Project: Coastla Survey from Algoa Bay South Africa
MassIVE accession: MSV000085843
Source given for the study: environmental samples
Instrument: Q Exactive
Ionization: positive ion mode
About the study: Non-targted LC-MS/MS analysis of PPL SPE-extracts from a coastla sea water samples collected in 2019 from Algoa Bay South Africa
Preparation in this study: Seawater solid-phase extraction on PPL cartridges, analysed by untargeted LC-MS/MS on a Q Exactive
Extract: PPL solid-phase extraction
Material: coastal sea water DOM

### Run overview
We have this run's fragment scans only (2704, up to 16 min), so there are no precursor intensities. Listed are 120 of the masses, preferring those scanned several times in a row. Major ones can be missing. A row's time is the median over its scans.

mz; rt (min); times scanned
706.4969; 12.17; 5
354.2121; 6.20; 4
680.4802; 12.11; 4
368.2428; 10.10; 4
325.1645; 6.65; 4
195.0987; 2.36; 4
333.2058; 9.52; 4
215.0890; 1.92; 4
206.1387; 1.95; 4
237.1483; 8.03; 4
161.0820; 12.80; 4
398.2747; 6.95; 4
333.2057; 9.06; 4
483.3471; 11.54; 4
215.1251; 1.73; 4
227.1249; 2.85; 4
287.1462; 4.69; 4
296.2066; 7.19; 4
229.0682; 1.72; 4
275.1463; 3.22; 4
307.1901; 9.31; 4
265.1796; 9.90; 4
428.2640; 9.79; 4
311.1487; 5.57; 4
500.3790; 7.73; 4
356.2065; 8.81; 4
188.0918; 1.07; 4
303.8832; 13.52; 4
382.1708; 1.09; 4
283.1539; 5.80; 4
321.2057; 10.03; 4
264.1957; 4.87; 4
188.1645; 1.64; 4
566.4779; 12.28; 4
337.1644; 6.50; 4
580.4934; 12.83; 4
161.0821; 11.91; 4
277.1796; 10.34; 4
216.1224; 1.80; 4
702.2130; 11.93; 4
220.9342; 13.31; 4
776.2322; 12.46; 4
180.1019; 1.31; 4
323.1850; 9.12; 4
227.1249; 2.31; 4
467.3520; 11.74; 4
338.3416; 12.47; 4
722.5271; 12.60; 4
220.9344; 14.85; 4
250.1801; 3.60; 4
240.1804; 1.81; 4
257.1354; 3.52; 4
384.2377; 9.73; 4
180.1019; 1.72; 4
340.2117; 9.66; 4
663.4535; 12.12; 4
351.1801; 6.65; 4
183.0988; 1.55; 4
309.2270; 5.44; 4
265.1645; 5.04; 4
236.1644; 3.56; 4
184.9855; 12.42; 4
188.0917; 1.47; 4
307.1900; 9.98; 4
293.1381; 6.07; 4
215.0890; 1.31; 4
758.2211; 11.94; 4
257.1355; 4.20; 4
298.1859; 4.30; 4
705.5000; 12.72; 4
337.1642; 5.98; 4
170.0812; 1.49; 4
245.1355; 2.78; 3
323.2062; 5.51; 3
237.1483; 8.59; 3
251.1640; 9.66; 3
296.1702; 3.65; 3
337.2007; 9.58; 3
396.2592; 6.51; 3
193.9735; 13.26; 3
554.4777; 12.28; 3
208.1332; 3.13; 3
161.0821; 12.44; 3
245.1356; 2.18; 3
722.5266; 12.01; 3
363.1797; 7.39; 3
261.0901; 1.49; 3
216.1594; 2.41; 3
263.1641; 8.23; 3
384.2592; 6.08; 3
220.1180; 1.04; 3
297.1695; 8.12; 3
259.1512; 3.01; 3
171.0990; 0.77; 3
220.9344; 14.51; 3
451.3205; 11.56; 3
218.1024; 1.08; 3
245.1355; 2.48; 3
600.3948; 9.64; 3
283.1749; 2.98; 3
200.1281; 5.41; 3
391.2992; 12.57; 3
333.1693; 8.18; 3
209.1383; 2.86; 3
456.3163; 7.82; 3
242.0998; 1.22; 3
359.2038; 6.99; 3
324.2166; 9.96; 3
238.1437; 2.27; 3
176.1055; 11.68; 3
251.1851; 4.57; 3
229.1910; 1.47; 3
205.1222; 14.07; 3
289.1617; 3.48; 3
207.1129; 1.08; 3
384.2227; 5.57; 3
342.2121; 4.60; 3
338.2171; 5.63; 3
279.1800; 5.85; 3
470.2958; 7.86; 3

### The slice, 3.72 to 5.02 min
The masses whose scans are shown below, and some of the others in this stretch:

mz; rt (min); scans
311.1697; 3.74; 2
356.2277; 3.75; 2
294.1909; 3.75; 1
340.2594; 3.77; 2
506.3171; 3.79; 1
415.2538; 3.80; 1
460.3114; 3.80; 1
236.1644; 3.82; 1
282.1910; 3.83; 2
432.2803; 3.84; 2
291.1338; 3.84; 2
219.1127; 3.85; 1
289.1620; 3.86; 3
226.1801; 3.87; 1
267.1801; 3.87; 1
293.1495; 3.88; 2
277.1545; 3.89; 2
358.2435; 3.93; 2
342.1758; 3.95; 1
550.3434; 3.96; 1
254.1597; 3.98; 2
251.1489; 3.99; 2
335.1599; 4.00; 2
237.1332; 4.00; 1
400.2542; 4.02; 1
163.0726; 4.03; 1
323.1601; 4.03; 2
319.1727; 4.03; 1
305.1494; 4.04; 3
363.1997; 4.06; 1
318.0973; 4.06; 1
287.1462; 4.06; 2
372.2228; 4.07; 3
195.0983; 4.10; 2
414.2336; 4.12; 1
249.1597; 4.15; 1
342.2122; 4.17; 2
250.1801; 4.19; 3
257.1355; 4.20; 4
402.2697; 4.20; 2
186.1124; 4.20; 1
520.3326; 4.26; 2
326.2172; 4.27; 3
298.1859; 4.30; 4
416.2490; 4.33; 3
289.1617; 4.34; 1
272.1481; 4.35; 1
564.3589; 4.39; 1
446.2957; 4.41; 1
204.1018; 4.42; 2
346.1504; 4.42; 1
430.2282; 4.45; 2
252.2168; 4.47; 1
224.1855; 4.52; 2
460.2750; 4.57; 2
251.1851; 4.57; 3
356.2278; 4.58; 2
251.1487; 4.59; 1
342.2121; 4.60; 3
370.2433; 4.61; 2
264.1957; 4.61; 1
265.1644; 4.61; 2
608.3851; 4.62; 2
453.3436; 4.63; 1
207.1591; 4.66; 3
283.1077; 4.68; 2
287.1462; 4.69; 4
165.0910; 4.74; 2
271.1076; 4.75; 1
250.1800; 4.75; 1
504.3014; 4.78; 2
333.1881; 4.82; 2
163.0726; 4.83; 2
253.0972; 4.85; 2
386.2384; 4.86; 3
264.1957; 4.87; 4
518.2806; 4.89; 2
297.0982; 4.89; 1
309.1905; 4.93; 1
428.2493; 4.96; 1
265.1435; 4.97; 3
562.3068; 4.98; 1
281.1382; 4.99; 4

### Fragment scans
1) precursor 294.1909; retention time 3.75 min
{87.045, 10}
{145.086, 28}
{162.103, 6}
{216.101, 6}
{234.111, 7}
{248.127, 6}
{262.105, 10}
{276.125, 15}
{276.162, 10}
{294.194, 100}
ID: By mass alone: 145.086 C7H13O3+.

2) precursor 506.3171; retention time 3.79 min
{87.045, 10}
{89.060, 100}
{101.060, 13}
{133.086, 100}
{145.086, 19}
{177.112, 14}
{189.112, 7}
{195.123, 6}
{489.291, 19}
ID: Ion C21H48NO12+, likely [M+NH4]+ of C21H44O12; structure open. Confidence 0.99.
Structure candidates for C21H44O12 [M+NH4]+, most likely first: OCCOCCOCCOCCOCCOCC(O)COCCOCCOCCOCCO (in silico) 0.06 | OCCOCCOCCOCCOCCOCCOCC(O)COCCOCCOCCO (in silico) 0.06 | not listed 0.88
Peak formulas, by exact mass: m/z 87.045 C4H7O2+ | m/z 89.060 C4H9O2+ | m/z 101.060 C5H9O2+ | m/z 145.086 C7H13O3+ | m/z 177.112 C8H17O4+ | m/z 189.112 C9H17O4+ | m/z 195.123 C8H19O5+ | m/z 489.291 C21H45O12+ loss of NH3

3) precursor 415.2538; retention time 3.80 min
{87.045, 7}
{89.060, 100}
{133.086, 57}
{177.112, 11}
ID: Nonaethylene glycol, OCCOCCOCCOCCOCCOCCOCCOCCOCCO; C18H38O10, [M+H]+. No standard was run. Confidence 0.92.
Structure candidates for C18H38O10 [M+H]+, most likely first: Nonaethylene glycol, OCCOCCOCCOCCOCCOCCOCCOCCOCCO 0.92 | not listed 0.08
Peak formulas, by exact mass: m/z 87.045 C4H7O2+ | m/z 89.060 C4H9O2+ (piece *CCOCCO) | m/z 177.112 C8H17O4+ (piece *CCOCCOCCOCCO)

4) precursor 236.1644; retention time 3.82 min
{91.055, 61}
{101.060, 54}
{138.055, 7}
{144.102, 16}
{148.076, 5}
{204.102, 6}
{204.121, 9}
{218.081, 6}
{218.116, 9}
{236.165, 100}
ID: The ion is C14H22NO2+. Confidence 0.99.
Structure candidates, most likely first: benzyl-(4-methoxy-4-oxobutyl)-dimethylazanium, COC(=O)CCC[N+](C)(C)Cc1ccccc1 as [M]+ 0.24 | 5-(1-phenylpropan-2-ylamino)pentanoic acid, CC(Cc1ccccc1)NCCCCC(=O)O as [M+H]+ 0.05 | not listed 0.71
Peak formulas, by exact mass: m/z 91.055 C7H7+ loss of C7H15NO2 | m/z 101.060 C5H9O2+ loss of C9H13N | m/z 138.055 C7H8NO2+ loss of C7H14 | m/z 144.102 C7H14NO2+ loss of C7H8 | m/z 148.076 C9H10NO+ loss of C5H12O | m/z 236.165 C14H22NO2+ precursor

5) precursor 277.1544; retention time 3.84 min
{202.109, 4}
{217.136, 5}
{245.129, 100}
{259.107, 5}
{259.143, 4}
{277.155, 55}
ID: Best ion formula, uncertain: C15H21N2O3+. Confidence 0.74.
Structure candidates for C15H20N2O3 [M+H]+, most likely first: COC12ONC(c3ccccc3O)C1N1CCC2CC1 0.18 | not listed 0.82
Peak formulas, by exact mass: m/z 245.129 C14H17N2O2+ loss of CH4O | m/z 277.155 C15H21N2O3+ precursor

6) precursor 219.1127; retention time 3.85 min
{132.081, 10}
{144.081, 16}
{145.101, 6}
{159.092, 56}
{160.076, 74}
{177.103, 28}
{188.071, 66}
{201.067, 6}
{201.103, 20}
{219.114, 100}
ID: Ion C12H15N2O2+, likely [M+H]+ of C12H14N2O2; structure open. Confidence 0.90. Likely class: Indoles and derivatives.
Structure candidates for C12H14N2O2 [M+H]+, most likely first: N-Acetylserotonin, CC(=O)NCCc1c[nH]c2ccc(O)cc12 0.11 | 3a-acetoxyl-1,2,3,3a,8,8a-hexahydropyrrolo-[2,3-b]indol, CC(=O)OC12CCNC1Nc1ccccc12 0.03 | not listed 0.86
Peak formulas, by exact mass: m/z 132.081 C9H10N+ loss of C3H5NO2 | m/z 144.081 C10H10N+ loss of C2H5NO2 | m/z 145.101 C11H13+ loss of CH2N2O2 | m/z 159.092 C10H11N2+ loss of C2H4O2 | m/z 160.076 C10H10NO+ loss of C2H5NO | m/z 177.103 C10H13N2O+ loss of C2H2O | m/z 188.071 C11H10NO2+ loss of CH5N | m/z 201.103 C12H13N2O+ loss of H2O | m/z 219.114 C12H15N2O2+ precursor

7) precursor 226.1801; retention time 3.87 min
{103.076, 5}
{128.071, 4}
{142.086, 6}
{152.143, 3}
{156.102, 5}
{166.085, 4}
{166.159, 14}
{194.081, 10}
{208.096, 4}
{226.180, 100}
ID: The ion is C13H24NO2+. Confidence 0.97.
Peak formulas, by exact mass: m/z 103.076 C5H11O2+ loss of C8H13N | m/z 128.071 C6H10NO2+ loss of C7H14 | m/z 142.086 C7H12NO2+ loss of C6H12 | m/z 152.143 C10H18N+ loss of C3H6O2 | m/z 156.102 C8H14NO2+ loss of C5H10 | m/z 166.159 C11H20N+ loss of C2H4O2 | m/z 226.180 C13H24NO2+ precursor

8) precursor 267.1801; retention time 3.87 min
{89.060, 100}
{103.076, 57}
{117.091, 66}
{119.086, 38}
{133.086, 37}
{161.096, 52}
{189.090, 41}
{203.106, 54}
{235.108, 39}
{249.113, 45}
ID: By mass alone: 117.091 C6H13O2+, 103.076 C5H11O2+.

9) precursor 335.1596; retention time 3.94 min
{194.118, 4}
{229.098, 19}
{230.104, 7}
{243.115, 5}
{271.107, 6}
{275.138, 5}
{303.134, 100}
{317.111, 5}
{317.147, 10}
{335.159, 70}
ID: The ion is C17H23N2O5+. Confidence 0.90.
Peak formulas, by exact mass: m/z 194.118 C11H16NO2+ loss of C6H7NO3 | m/z 229.098 C13H13N2O2+ loss of C4H10O3 | m/z 271.107 C15H15N2O3+ | m/z 275.138 C15H19N2O3+ loss of C2H4O2 | m/z 303.134 C16H19N2O4+ loss of CH4O | m/z 335.159 C17H23N2O5+ precursor

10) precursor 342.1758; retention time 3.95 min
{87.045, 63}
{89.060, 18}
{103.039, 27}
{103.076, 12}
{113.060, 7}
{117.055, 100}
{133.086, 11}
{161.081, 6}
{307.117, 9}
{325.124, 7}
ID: [M+NH4]+ of C13H24O9; best candidate, uncertain: COC(=O)COCCOCCOCCOCCOCC(=O)O. Confidence 0.53.
Structure candidates for C13H24O9 [M+NH4]+, most likely first: COC(=O)COCCOCCOCCOCCOCC(=O)O 0.53 | not listed 0.47
Peak formulas, by exact mass: m/z 87.045 C4H7O2+ | m/z 89.060 C4H9O2+ | m/z 103.039 C4H7O3+ | m/z 103.076 C5H11O2+ | m/z 113.060 C6H9O2+ | m/z 117.055 C5H9O3+ | m/z 161.081 C7H13O4+ loss of C6H15NO5

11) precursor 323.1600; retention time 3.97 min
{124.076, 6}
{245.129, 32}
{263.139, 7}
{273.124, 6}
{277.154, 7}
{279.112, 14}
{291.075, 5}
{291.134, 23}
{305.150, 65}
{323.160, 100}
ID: The ion is C16H23N2O5+. Confidence 0.99.
Peak formulas, by exact mass: m/z 124.076 C7H10NO+ loss of C9H13NO4 | m/z 245.129 C14H17N2O2+ loss of C2H6O3 | m/z 263.139 C14H19N2O3+ loss of C2H4O2 | m/z 273.124 C15H17N2O3+ | m/z 277.154 C15H21N2O3+ loss of CH2O2 | m/z 291.134 C15H19N2O4+ loss of CH4O | m/z 305.150 C16H21N2O4+ loss of H2O | m/z 323.160 C16H23N2O5+ precursor

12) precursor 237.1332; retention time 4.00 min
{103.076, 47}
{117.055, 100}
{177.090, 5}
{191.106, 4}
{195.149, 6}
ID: Ion C10H21O6+, likely [M+H]+ of C10H20O6; structure open. Confidence 0.96.
Structure candidates for C10H20O6 [M+H]+, most likely first: methyl 2-[2-[2-(2-methoxyethoxy)ethoxy]ethoxy]acetate, COCCOCCOCCOCC(=O)OC 0.39 | 2-[2-(2-methoxyethoxy)ethoxy]ethyl 2-methoxyacetate, COCCOCCOCCOC(=O)COC 0.24 | not listed 0.37
Peak formulas, by exact mass: m/z 103.076 C5H11O2+ loss of C5H10O4 | m/z 117.055 C5H9O3+ loss of C5H12O3

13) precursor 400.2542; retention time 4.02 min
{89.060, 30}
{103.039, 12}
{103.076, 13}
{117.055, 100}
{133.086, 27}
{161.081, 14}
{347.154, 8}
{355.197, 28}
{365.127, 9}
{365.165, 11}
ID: Ion C17H38NO9+, likely [M+NH4]+ of C17H34O9; structure open. Confidence 0.95.
Structure candidates for C17H34O9 [M+NH4]+, most likely first: CCOC(=O)CCOCCOCCOCCOCCOCCOCCO 0.44 | CCOCCOCCOCCOCCOCCOCCOCC(=O)OC 0.03 | not listed 0.53
Peak formulas, by exact mass: m/z 89.060 C4H9O2+ | m/z 103.039 C4H7O3+ | m/z 103.076 C5H11O2+ | m/z 117.055 C5H9O3+ | m/z 161.081 C7H13O4+ | m/z 355.197 C15H31O9+ loss of C2H7N

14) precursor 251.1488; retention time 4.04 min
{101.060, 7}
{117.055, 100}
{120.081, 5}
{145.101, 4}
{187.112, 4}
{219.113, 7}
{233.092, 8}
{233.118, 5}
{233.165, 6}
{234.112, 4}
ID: Ion C11H23O6+, likely [M+H]+ of C11H22O6; structure open. Confidence 0.94.
Structure candidates for C11H22O6 [M+H]+, most likely first: 2-[2-(2-ethoxyethoxy)ethoxy]ethyl 2-methoxyacetate, CCOCCOCCOCCOC(=O)COC 0.07 | methyl 2-[2-[2-(2-ethoxyethoxy)ethoxy]ethoxy]acetate, CCOCCOCCOCCOCC(=O)OC 0.03 | not listed 0.90
Peak formulas, by exact mass: m/z 101.060 C5H9O2+ loss of C6H14O4 | m/z 117.055 C5H9O3+ loss of C6H14O3

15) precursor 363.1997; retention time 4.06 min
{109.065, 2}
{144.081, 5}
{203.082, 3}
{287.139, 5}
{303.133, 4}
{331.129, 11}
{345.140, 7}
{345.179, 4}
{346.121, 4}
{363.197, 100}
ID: Best ion formula, uncertain: C15H32NaO8+. This ion alone may not settle the call.

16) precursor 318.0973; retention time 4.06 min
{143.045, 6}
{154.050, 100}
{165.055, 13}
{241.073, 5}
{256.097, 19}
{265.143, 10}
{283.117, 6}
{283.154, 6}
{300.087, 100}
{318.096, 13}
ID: Ion C16H16NO6+, likely [M+H]+ of C16H15NO6; structure open. Confidence 0.97.
Peak formulas, by exact mass: m/z 154.050 C7H8NO3+ loss of C9H8O3 | m/z 165.055 C9H9O3+ loss of C7H7NO3 | m/z 256.097 C15H14NO3+ loss of CH2O3 | m/z 300.087 C16H14NO5+ loss of H2O | m/z 318.096 C16H16NO6+ precursor

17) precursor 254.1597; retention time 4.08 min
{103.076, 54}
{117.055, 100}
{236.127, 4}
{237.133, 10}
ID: Appears at about the same time as scan 12, and together they fit one molecule, C10H20O6, as [M+H]+ there and [M+NH4]+ here. So this ion is probably C10H24NO6+.
Peak formulas, by exact mass: m/z 103.076 C5H11O2+ loss of C5H13NO4 | m/z 117.055 C5H9O3+ | m/z 237.133 C10H21O6+ loss of NH3

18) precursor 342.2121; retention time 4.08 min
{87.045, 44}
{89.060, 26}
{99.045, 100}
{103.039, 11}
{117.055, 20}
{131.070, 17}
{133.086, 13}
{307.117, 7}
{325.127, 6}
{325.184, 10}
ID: Ion C14H32NO8+, likely [M+NH4]+ of C14H28O8; structure open. Confidence 0.98.
Structure candidates for C14H28O8 [M+NH4]+, most likely first: COC(=O)CCOCCOCCOCCOCCOCCO 0.23 | not listed 0.77
Peak formulas, by exact mass: m/z 87.045 C4H7O2+ | m/z 89.060 C4H9O2+ | m/z 99.045 C5H7O2+ | m/z 103.039 C4H7O3+ | m/z 117.055 C5H9O3+ | m/z 131.070 C6H11O3+

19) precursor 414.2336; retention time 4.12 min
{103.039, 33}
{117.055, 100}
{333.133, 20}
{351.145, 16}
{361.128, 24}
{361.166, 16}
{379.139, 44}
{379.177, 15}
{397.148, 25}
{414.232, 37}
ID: Tentatively COC(=O)CCOCCOCCOCCOCCOCCOCC(=O)OC or a related isomer (C17H32O10, [M+NH4]+).

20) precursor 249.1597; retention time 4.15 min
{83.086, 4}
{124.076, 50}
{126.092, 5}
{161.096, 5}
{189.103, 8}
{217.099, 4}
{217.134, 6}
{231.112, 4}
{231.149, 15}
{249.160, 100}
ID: Best ion formula, uncertain: C14H21N2O2+. Confidence 0.83.
Peak formulas, by exact mass: m/z 83.086 C6H11+ loss of C8H10N2O2 | m/z 124.076 C7H10NO+ loss of C7H11NO | m/z 126.092 C7H12NO+ loss of C7H9NO | m/z 161.096 C11H13O+ loss of C3H8N2O | m/z 189.103 C11H13N2O+ loss of C3H8O | m/z 217.134 C13H17N2O+ loss of CH4O | m/z 231.149 C14H19N2O+ loss of H2O | m/z 249.160 C14H21N2O2+ precursor

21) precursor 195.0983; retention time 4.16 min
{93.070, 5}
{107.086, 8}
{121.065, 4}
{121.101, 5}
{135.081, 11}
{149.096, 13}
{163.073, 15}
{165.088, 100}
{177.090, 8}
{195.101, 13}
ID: Neutral losses: CH2O to 165.088, CH4O to 163.073.

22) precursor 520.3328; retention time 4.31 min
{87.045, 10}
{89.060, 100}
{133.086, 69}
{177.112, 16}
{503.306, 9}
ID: Neutral formula C22H46O12 ([M+NH4]+); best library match undecaethylene glycol, SMILES OCCOCCOCCOCCOCCOCCOCCOCCOCCOCCOCCO.
Peak formulas, by exact mass: m/z 87.045 C4H7O2+ | m/z 89.060 C4H9O2+ (piece *CCOCCO) | m/z 177.112 C8H17O4+ (piece *CCOCCOCCOCCO) | m/z 503.306 C22H47O12+ loss of NH3

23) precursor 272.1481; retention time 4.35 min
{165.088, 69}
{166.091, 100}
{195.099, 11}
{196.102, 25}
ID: Best ion formula, uncertain: C13H22NO5+. A better scan would help confirm this. Some main peaks are unassigned, so the spectrum may be mixed.

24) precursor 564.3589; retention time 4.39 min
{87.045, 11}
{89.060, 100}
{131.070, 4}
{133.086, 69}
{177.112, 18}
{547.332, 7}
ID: [M+NH4]+ of dodecaethylene glycol (C24H50O13); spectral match. OCCOCCOCCOCCOCCOCCOCCOCCOCCOCCOCCOCCO Isomers are not excluded.
Peak formulas, by exact mass: m/z 87.045 C4H7O2+ | m/z 89.060 C4H9O2+ (piece *CCOCCO) | m/z 131.070 C6H11O3+ | m/z 177.112 C8H17O4+ (piece *CCOCCOCCOCCO) | m/z 547.332 C24H51O13+ loss of NH3

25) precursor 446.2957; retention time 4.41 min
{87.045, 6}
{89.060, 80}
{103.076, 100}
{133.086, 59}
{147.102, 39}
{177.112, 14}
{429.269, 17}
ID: Ion C19H44NO10+, likely [M+NH4]+ of C19H40O10; structure open. Confidence 0.97.
Structure candidates for C19H40O10 [M+NH4]+, most likely first: nonaethylene glycol monomethyl ether, COCCOCCOCCOCCOCCOCCOCCOCCOCCO 0.50 | not listed 0.50
Peak formulas, by exact mass: m/z 87.045 C4H7O2+ | m/z 89.060 C4H9O2+ | m/z 103.076 C5H11O2+ | m/z 147.102 C7H15O3+ | m/z 177.112 C8H17O4+ | m/z 429.269 C19H41O10+ loss of NH3

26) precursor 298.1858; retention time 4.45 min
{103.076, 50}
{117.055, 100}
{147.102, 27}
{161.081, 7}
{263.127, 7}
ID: Ion C12H28NO7+, likely [M+NH4]+ of C12H24O7; structure open. Confidence 0.97.
Structure candidates for C12H24O7 [M+NH4]+, most likely first: COCCOCCOCCOCCOCC(=O)OC 0.43 | COCCOCCOCCOCCOC(=O)COC 0.25 | not listed 0.32
Peak formulas, by exact mass: m/z 103.076 C5H11O2+ loss of C7H17NO5 | m/z 117.055 C5H9O3+ | m/z 147.102 C7H15O3+ loss of C5H13NO4 | m/z 161.081 C7H13O4+

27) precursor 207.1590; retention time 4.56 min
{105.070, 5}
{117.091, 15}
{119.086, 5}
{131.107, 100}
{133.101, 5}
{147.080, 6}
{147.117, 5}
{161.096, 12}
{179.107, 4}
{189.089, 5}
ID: Ion C10H23O4+, likely [M+H]+ of C10H22O4; structure open. Confidence 0.98.
Peak formulas, by exact mass: m/z 105.070 C8H9+ | m/z 117.091 C6H13O2+ loss of C4H10O2 | m/z 119.086 C9H11+ | m/z 131.107 C7H15O2+ loss of C3H8O2

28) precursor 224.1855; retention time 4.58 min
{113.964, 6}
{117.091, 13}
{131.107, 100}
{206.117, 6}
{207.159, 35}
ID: Ion C10H26NO4+, likely [M+NH4]+ of C10H22O4; structure open. Confidence 0.98. Likely class: Organooxygen compounds.
Structure candidates for C10H22O4 [M+NH4]+, most likely first: COCC(C)OCC(C)OCC(C)O 0.20 | 1-[1-(2-methoxypropoxy)propan-2-yloxy]propan-2-ol, COC(C)COCC(C)OCC(C)O 0.05 | 3-[3-(3-methoxypropoxy)propoxy]propan-1-ol, COCCCOCCCOCCCO 0.04 | 1-[2-(2-methoxypropoxy)propoxy]propan-2-ol, COC(C)COC(C)COCC(C)O 0.04 | not listed 0.67
Peak formulas, by exact mass: m/z 117.091 C6H13O2+ | m/z 131.107 C7H15O2+ | m/z 207.159 C10H23O4+ loss of NH3

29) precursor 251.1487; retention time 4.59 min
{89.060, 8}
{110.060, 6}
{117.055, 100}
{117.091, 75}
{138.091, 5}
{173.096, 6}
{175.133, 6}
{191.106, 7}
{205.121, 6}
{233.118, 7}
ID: Best ion formula, uncertain: C11H23O6+. This spectrum alone may not be enough to confirm it. Confidence 0.71.
Peak formulas, by exact mass: m/z 89.060 C4H9O2+ loss of C7H14O4 | m/z 117.055 C5H9O3+ loss of C6H14O3 | m/z 117.091 C6H13O2+ loss of C5H10O4 | m/z 175.133 C9H19O3+ loss of C2H4O3

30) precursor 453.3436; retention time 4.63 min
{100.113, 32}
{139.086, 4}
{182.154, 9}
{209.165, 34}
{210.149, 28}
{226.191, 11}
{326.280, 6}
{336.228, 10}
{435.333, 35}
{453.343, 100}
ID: The ion is C24H45N4O4+. Confidence 1.00.
Peak formulas, by exact mass: m/z 100.113 C6H14N+ | m/z 139.086 C7H11N2O+ | m/z 182.154 C11H20NO+ | m/z 209.165 C12H21N2O+ | m/z 210.149 C12H20NO2+ | m/z 226.191 C12H24N3O+ | m/z 326.280 C18H36N3O2+ loss of C6H9NO2 | m/z 336.228 C18H30N3O3+ loss of C6H15NO | m/z 435.333 C24H43N4O3+ loss of H2O | m/z 453.343 C24H45N4O4+ precursor

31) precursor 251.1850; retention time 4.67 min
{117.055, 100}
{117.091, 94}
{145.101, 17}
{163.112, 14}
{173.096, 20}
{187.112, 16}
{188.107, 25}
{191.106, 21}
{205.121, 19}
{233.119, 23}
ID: Ion C12H27O5+, likely [M+H]+ of C12H26O5; structure open. Confidence 0.94.
Peak formulas, by exact mass: m/z 117.055 C5H9O3+ | m/z 117.091 C6H13O2+ loss of C6H14O3 | m/z 163.112 C11H15O+

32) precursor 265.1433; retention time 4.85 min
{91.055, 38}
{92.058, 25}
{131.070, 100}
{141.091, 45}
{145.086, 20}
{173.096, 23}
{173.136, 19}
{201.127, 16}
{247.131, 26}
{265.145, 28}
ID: Ion C15H21O4+, likely [M+H]+ of C15H20O4; structure open. Confidence 0.91.
Peak formulas, by exact mass: m/z 91.055 C7H7+ loss of C8H14O4 | m/z 131.070 C6H11O3+ loss of C9H10O | m/z 141.091 C8H13O2+ loss of C7H8O2 | m/z 145.086 C7H13O3+ loss of C8H8O | m/z 173.096 C12H13O+ loss of C3H8O3 | m/z 201.127 C14H17O+ loss of CH2O2 + H2O | m/z 265.145 C15H21O4+ precursor

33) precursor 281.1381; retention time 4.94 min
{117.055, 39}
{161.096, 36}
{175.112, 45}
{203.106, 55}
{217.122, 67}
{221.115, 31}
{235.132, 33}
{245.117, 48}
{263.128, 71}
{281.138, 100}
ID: The ion is C15H21O5+. Confidence 1.00.
Peak formulas, by exact mass: m/z 117.055 C5H9O3+ loss of C10H12O2 | m/z 161.096 C11H13O+ loss of C4H8O4 | m/z 175.112 C12H15O+ loss of C3H6O4 | m/z 203.106 C13H15O2+ loss of C2H6O3 | m/z 217.122 C14H17O2+ loss of CH2O2 + H2O | m/z 235.132 C14H19O3+ loss of CH2O2 | m/z 245.117 C15H17O3+ loss of 2 H2O | m/z 263.128 C15H19O4+ loss of H2O | m/z 281.138 C15H21O5+ precursor

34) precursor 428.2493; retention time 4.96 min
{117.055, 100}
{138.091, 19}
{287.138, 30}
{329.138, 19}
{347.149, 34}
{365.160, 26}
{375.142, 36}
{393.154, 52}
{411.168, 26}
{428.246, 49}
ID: By mass alone: 138.091 C8H12NO+, 117.055 C5H9O3+.

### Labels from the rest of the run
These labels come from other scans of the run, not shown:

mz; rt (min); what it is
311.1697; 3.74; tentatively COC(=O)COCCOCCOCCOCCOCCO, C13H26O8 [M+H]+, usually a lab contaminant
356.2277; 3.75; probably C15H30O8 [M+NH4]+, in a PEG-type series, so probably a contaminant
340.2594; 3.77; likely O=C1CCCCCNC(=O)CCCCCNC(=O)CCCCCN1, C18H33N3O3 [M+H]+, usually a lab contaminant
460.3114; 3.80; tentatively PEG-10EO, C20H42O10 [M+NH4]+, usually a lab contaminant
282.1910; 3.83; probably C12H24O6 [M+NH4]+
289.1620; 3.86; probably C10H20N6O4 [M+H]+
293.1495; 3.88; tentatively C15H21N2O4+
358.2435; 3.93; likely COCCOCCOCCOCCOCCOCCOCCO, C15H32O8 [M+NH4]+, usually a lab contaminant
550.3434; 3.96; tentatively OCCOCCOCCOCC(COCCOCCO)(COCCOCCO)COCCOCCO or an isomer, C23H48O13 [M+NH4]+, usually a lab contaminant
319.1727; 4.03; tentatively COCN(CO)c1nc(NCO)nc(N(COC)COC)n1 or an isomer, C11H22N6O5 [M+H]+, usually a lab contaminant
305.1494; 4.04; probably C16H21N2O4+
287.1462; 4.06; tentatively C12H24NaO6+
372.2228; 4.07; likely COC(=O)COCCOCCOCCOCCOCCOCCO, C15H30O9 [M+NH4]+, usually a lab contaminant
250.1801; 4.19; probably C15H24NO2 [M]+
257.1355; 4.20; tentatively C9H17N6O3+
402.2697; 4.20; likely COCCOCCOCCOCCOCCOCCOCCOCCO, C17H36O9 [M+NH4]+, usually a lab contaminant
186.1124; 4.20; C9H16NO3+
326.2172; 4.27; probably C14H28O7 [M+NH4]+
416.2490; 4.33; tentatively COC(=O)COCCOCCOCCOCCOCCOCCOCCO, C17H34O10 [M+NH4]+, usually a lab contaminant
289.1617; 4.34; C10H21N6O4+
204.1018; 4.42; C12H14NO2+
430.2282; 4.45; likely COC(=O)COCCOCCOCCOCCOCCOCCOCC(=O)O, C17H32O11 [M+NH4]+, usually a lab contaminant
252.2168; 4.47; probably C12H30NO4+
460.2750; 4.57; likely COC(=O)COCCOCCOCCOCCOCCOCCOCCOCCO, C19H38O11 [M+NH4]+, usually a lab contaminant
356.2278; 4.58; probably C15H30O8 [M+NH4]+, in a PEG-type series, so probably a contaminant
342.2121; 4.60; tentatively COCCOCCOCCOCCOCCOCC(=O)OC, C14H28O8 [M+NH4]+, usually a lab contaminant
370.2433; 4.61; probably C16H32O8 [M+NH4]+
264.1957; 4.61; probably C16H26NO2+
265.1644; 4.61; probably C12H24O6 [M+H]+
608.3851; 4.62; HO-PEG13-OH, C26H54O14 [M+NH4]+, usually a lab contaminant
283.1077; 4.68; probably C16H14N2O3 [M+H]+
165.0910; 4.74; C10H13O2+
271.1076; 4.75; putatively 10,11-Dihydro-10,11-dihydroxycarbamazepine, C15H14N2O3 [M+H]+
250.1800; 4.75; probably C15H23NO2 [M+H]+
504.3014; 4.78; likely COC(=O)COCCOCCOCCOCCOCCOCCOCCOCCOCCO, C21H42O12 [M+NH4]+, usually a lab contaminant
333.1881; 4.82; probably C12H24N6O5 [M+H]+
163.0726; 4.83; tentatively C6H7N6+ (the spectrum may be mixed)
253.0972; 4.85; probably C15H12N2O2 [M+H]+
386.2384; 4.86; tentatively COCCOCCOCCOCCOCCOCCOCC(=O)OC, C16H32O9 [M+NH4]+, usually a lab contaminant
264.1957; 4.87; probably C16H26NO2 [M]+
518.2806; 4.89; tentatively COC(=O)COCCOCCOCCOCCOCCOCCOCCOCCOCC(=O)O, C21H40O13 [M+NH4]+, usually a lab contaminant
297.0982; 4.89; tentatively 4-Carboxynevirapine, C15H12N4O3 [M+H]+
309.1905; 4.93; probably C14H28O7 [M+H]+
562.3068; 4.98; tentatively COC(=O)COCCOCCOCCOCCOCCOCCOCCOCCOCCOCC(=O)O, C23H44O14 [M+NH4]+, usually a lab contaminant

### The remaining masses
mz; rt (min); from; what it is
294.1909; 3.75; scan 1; no label
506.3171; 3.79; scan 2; probably C21H44O12 [M+NH4]+, in a PEG-type series, so probably a contaminant
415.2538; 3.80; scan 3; Nonaethylene glycol, C18H38O10 [M+H]+, usually a lab contaminant
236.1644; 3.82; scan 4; C14H22NO2+
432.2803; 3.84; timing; probably [M+NH4]+ of the molecule that gives 415.2538 (Nonaethylene glycol), usually a lab contaminant
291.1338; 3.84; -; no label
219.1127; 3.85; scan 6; probably C12H14N2O2 [M+H]+
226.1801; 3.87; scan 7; C13H24NO2+
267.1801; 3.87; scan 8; no label
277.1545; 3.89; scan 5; tentatively C15H21N2O3+
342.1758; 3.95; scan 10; tentatively COC(=O)COCCOCCOCCOCCOCC(=O)O, C13H24O9 [M+NH4]+, usually a lab contaminant
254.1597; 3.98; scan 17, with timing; probably [M+NH4]+ of the molecule that gives 237.1332 (C10H20O6)
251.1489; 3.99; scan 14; probably C11H22O6 [M+H]+
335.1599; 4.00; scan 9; C17H23N2O5+
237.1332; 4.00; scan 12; probably C10H20O6 [M+H]+
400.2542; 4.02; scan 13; probably C17H34O9 [M+NH4]+, in a PEG-type series, so probably a contaminant
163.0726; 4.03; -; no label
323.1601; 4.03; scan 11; C16H23N2O5+
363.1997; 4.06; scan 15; tentatively C15H32NaO8+
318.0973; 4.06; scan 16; probably C16H15NO6 [M+H]+
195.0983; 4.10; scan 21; no label
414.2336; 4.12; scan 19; tentatively COC(=O)CCOCCOCCOCCOCCOCCOCC(=O)OC or an isomer, C17H32O10 [M+NH4]+, usually a lab contaminant
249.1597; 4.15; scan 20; tentatively C14H21N2O2+
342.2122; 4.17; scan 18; probably C14H28O8 [M+NH4]+
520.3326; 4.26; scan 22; putatively undecaethylene glycol, C22H46O12 [M+NH4]+, usually a lab contaminant
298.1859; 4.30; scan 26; probably C12H24O7 [M+NH4]+, in a PEG-type series, so probably a contaminant
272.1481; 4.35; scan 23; tentatively C13H22NO5+ (the spectrum may be mixed)
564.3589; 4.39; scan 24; putatively dodecaethylene glycol, C24H50O13 [M+NH4]+, usually a lab contaminant
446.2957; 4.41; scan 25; probably C19H40O10 [M+NH4]+, in a PEG-type series, so probably a contaminant
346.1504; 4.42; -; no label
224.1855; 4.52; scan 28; probably C10H22O4 [M+NH4]+
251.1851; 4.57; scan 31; probably C12H26O5 [M+H]+
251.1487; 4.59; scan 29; tentatively C11H23O6+
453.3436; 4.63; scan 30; C24H45N4O4+
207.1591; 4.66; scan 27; probably C10H22O4 [M+H]+
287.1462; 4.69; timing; probably [M+Na]+ of the molecule that gives 265.1644 (C12H24O6)
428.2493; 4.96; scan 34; no label
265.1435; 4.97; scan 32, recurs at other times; probably C15H20O4 [M+H]+ (perhaps background, or a peak's tail)
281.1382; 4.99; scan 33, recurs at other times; C15H21O5+ (perhaps background, or a peak's tail)

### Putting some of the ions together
- At 3.80 min, 2 masses probably come from one molecule, Nonaethylene glycol (C18H38O10), usually a lab contaminant: 415.2538 [M+H]+ and 432.2803 [M+NH4]+.
- At 4.00 min, 2 masses probably come from one molecule, C10H20O6: 237.1332 [M+H]+ and 254.1597 [M+NH4]+.
- At 4.61 min, 2 masses probably come from one molecule, C12H24O6: 265.1644 [M+H]+ and 287.1462 [M+Na]+.